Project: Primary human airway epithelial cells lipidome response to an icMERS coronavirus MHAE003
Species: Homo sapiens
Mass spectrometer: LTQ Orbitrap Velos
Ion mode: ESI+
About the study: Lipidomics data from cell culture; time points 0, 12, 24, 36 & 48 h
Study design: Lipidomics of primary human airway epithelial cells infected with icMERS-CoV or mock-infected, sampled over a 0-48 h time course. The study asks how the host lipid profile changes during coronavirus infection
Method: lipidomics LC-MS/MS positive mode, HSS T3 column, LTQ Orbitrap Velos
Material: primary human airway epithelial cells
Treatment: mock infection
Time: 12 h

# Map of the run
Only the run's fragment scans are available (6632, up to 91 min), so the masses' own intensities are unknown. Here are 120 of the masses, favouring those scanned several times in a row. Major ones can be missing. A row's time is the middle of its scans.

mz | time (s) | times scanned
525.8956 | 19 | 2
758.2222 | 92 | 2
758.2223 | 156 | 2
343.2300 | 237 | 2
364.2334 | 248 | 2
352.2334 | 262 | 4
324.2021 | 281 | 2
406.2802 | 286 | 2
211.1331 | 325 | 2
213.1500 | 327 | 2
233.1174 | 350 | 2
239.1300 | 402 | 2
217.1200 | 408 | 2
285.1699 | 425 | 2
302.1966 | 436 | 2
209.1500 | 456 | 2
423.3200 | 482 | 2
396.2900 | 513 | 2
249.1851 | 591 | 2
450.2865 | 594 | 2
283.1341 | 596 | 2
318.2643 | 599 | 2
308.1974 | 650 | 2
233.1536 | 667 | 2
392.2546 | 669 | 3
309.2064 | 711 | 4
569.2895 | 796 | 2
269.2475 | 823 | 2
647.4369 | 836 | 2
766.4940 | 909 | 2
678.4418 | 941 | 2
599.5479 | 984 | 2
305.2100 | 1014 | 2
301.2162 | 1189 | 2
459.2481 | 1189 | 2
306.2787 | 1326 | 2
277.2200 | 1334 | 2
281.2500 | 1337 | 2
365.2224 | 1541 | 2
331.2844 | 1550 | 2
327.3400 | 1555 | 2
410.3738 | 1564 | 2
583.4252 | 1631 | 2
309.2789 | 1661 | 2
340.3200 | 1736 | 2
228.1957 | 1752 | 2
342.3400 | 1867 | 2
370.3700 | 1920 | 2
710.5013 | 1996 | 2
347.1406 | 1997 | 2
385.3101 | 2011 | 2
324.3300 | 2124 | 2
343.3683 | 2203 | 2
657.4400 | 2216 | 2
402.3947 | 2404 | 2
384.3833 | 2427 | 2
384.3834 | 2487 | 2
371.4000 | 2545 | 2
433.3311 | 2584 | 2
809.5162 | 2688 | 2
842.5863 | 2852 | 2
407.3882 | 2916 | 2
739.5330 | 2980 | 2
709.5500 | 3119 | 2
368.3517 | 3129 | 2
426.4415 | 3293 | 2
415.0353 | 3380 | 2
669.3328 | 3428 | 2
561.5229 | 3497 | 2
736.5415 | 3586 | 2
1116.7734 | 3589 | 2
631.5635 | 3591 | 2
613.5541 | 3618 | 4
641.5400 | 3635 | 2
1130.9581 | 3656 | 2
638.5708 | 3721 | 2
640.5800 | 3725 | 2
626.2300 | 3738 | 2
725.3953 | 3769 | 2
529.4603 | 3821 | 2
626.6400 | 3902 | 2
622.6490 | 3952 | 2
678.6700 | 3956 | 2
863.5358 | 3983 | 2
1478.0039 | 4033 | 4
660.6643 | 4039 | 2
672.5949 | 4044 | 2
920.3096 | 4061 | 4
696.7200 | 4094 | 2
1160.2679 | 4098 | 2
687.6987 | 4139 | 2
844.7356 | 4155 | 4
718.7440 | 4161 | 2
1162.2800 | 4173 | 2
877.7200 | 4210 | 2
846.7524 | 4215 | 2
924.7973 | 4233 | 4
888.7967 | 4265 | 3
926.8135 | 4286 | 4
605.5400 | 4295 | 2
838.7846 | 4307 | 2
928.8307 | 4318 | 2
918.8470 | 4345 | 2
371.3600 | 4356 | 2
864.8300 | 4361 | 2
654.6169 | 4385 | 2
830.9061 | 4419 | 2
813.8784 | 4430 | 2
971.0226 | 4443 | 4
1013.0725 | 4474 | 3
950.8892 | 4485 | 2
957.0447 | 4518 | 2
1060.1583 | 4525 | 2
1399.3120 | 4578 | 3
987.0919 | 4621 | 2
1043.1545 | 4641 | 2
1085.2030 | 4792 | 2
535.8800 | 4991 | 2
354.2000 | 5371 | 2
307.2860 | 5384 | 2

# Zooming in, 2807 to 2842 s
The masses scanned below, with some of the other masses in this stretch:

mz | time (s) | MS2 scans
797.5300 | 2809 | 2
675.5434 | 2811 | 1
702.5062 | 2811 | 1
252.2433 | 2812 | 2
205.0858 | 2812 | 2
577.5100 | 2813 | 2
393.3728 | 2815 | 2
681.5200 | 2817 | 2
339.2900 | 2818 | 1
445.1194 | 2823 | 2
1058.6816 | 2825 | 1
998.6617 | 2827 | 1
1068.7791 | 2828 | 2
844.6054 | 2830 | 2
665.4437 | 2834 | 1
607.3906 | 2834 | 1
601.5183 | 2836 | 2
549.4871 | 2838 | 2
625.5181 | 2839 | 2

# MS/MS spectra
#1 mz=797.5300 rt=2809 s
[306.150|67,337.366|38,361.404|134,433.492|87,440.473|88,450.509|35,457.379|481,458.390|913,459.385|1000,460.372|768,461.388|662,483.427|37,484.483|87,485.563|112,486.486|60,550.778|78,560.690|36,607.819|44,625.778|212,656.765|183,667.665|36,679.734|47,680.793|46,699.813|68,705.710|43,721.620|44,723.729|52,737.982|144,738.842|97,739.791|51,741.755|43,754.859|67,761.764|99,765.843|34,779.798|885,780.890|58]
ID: Ion formula probably C44H78O10P+.
Fragment ions: 457.379 = C27H54O3P+; 459.385 = C30H51O3+

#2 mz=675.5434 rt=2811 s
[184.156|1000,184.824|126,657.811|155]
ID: Ion formula probably C37H76N2O6P+. Confidence 0.72.

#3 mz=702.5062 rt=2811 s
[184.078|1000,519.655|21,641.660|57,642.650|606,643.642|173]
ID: Ion formula probably C38H73NO8P+. This scan alone may not settle the call. Much of the strong signal is not assigned to this ion.

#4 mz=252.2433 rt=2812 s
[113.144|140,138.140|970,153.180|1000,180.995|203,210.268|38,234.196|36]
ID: Composition C15H30N3+; not identified further. This scan alone may not settle the call. Much of the strong signal is not assigned to this ion.

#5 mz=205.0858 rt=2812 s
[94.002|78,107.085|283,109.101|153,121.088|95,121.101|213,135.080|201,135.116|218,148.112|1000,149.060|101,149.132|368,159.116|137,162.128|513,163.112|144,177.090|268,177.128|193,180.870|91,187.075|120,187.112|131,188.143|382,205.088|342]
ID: Ion formula probably C12H13O3+. The call may need more than this one scan.

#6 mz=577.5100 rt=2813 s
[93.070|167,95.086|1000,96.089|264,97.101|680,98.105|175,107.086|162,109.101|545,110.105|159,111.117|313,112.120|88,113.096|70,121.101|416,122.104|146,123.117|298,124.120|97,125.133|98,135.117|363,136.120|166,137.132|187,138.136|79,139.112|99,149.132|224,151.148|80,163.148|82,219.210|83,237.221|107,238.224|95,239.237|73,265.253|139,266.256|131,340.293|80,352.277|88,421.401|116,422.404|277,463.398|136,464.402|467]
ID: By mass alone: 163.148 C12H19+, 151.148 C11H19+, 149.132 C11H17+, 137.132 C10H17+, 135.117 C10H15+, 125.133 C9H17+, 123.117 C9H15+, 121.101 C9H13+, 111.117 C8H15+, 109.101 C8H13+, 107.086 C8H11+, 97.101 C7H13+, 95.086 C7H11+, 93.070 C7H9+.

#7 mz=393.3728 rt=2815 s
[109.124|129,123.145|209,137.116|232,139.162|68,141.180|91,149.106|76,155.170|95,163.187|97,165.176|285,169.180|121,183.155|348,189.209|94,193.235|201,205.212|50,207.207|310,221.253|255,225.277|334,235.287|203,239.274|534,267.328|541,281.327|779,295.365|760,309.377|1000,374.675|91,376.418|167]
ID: Ion formula probably C26H49O2+. This scan alone may not settle the call. Much of the strong signal is not assigned to this ion.

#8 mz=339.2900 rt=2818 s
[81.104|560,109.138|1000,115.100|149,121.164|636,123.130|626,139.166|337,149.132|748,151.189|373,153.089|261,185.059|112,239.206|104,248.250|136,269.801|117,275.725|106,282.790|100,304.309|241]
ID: Composition C21H39O3+; not identified further. This scan alone may not settle the call. Much of the strong signal is not assigned to this ion.

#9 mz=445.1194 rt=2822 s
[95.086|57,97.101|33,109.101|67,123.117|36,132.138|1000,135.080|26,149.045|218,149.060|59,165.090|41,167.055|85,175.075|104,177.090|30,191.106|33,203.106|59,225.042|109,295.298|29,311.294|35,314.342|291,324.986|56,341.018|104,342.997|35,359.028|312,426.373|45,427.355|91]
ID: Likely siloxane background ion. Confidence 0.95.

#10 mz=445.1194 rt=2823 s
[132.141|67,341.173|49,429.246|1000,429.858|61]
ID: Likely siloxane background ion. This scan alone may not settle the call. Confidence 0.93.

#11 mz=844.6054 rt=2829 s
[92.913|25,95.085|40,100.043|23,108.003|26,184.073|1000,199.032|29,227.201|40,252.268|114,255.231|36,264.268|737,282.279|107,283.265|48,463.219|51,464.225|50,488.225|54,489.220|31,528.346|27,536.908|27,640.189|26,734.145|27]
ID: Likely the lipid PC 38:3;O2 (C46H86NO10P, [M+H]+). Confidence 0.75.
Fragment ions: 95.085 = C7H11+; 184.073 = C5H15NO4P+; 227.201 = C14H27O2+; 252.268 = C17H34N+; 264.268 = C18H34N+; 282.279 = C18H36NO+; 283.265 = C18H35O2+

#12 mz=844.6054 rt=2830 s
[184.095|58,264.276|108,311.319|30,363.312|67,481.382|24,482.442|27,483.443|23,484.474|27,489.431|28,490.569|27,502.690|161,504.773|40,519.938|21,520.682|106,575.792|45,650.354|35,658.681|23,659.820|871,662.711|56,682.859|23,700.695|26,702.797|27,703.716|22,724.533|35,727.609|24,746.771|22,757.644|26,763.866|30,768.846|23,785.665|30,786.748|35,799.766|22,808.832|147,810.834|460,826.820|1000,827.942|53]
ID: Ion formula probably C46H87NO10P+. This scan alone may not settle the call. Much of the strong signal is not assigned to this ion.

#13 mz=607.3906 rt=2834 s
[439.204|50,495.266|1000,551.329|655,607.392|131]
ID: Ion formula probably C38H56O4P+. Confidence 0.70.
Possible structures for C38H55O4P [M+H]+ (probability): 0.14 CC(C)(C)c1ccc(OP(=O)(Oc2ccc(C(C)(C)C)cc2C(C)(C)C)Oc2ccc(C(C)(C)C)cc2C(C)(C)C)cc1 (in silico); 0.86 not listed
Fragment ions: 439.204 = C26H32O4P+; 495.266 = C30H40O4P+; 551.329 = C34H48O4P+ (C4H8 lost); 607.392 = C38H56O4P+ precursor

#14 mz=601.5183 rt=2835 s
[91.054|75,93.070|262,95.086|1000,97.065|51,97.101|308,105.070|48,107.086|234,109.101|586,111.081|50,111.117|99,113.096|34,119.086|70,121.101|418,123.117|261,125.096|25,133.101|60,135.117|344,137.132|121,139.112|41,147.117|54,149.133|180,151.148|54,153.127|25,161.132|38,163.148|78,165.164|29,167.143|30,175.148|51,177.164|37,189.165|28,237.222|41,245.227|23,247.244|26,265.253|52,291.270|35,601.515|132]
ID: C39H69O4+; most likely C39H70O5 as [M+H-H2O]+. No structure assigned. Confidence 0.83.
Fragment ions: 91.054 = C7H7+; 93.070 = C7H9+; 95.086 = C7H11+; 97.065 = C6H9O+; 97.101 = C7H13+; 105.070 = C8H9+; 107.086 = C8H11+; 109.101 = C8H13+; 111.081 = C7H11O+; 111.117 = C8H15+; 119.086 = C9H11+; 121.101 = C9H13+; 123.117 = C9H15+; 133.101 = C10H13+; 135.117 = C10H15+; 137.132 = C10H17+; 139.112 = C9H15O+; 147.117 = C11H15+; 149.133 = C11H17+; 151.148 = C11H19+; 163.148 = C12H19+; 175.148 = C13H19+; 237.222 = C16H29O+; 265.253 = C18H33O+; 601.515 = C39H69O4+ precursor

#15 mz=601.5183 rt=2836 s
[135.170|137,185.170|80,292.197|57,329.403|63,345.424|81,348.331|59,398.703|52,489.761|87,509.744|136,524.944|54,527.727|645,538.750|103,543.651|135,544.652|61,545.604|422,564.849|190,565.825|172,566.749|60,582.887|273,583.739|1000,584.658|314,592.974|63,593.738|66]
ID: Ion formula probably C39H69O4+. This scan alone may not settle the call.

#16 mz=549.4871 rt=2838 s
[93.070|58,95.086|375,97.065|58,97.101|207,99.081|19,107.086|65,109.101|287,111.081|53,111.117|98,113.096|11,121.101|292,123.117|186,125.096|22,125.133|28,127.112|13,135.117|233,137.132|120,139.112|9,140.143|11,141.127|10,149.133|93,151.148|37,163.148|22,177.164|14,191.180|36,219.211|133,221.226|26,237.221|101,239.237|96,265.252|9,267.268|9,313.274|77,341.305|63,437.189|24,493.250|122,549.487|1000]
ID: C35H65O4+; most likely C35H66O5 as [M+H-H2O]+. No structure assigned. Confidence 0.90.
Fragment ions: 93.070 = C7H9+; 95.086 = C7H11+; 97.065 = C6H9O+; 97.101 = C7H13+; 99.081 = C6H11O+; 107.086 = C8H11+; 109.101 = C8H13+; 111.081 = C7H11O+; 111.117 = C8H15+; 121.101 = C9H13+; 123.117 = C9H15+; 125.096 = C8H13O+; 125.133 = C9H17+; 135.117 = C10H15+; 137.132 = C10H17+; 149.133 = C11H17+; 151.148 = C11H19+; 163.148 = C12H19+; 191.180 = C14H23+; 219.211 = C16H27+; 221.226 = C16H29+; 237.221 = C16H29O+; 239.237 = C16H31O+; 313.274 = C19H37O3+; 341.305 = C21H41O3+; 549.487 = C35H65O4+ precursor

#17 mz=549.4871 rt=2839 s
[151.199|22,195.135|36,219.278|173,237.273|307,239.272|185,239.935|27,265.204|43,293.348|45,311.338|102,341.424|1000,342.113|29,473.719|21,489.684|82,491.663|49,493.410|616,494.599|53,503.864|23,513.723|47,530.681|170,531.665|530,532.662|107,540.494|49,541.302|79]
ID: Composition C35H65O4+; not identified further. This scan alone may not settle the call.

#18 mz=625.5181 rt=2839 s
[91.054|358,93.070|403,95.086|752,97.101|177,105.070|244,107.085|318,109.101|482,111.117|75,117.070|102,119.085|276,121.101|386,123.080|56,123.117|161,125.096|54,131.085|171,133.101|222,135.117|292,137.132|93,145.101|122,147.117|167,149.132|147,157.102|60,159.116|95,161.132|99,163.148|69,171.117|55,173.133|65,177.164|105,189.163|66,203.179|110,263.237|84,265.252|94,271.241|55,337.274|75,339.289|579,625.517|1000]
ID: C41H69O4+; most likely C41H70O5 as [M+H-H2O]+. No structure assigned. Confidence 0.98. Class: Glycerolipids.
Fragment ions: 91.054 = C7H7+; 93.070 = C7H9+; 95.086 = C7H11+; 97.101 = C7H13+; 105.070 = C8H9+; 107.085 = C8H11+; 109.101 = C8H13+; 111.117 = C8H15+; 117.070 = C9H9+; 119.085 = C9H11+; 121.101 = C9H13+; 123.080 = C8H11O+; 123.117 = C9H15+; 125.096 = C8H13O+; 131.085 = C10H11+; 133.101 = C10H13+; 135.117 = C10H15+; 137.132 = C10H17+; 145.101 = C11H13+; 147.117 = C11H15+; 149.132 = C11H17+; 157.102 = C12H13+; 159.116 = C12H15+; 161.132 = C12H17+; 163.148 = C12H19+; 171.117 = C13H15+; 173.133 = C13H17+; 177.164 = C13H21+; 189.163 = C14H21+; 203.179 = C15H23+; 263.237 = C18H31O+; 265.252 = C18H33O+; 271.241 = C20H31+; 337.274 = C21H37O3+; 339.289 = C21H39O3+; 625.517 = C41H69O4+ precursor

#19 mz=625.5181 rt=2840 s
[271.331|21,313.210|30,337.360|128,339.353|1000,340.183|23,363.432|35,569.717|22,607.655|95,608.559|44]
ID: Composition C41H69O4+; not identified further. This scan alone may not settle the call. Much of the strong signal is not assigned to this ion.

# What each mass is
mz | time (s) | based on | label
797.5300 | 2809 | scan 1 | tentatively C44H78O10P+
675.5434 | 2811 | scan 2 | tentatively C37H76N2O6P+
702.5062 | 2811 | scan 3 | tentatively C38H73NO8P+ (the spectrum may be mixed)
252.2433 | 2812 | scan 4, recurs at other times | probably C15H30N3+ (the spectrum may be mixed) (perhaps background, or a peak's tail)
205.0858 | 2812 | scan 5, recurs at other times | tentatively C12H13O3+ (perhaps background, or a peak's tail)
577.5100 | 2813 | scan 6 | unknown
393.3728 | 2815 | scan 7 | tentatively C26H49O2+ (the spectrum may be mixed)
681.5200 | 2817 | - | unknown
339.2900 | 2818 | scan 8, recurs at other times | probably C21H39O3+ (the spectrum may be mixed) (perhaps background, or a peak's tail)
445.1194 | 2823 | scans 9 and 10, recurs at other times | probably a siloxane background ion (perhaps background, or a peak's tail)
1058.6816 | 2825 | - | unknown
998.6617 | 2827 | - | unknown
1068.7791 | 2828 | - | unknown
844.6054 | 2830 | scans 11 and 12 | likely PC 38:3;O2, C46H86NO10P [M+H]+
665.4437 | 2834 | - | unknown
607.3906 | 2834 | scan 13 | tentatively C38H56O4P+
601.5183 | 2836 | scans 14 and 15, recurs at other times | probably C39H70O5 [M+H-H2O]+ (perhaps background, or a peak's tail)
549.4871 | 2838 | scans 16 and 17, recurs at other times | probably C35H66O5 [M+H-H2O]+ (perhaps background, or a peak's tail)
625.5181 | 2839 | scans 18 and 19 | probably C41H70O5 [M+H-H2O]+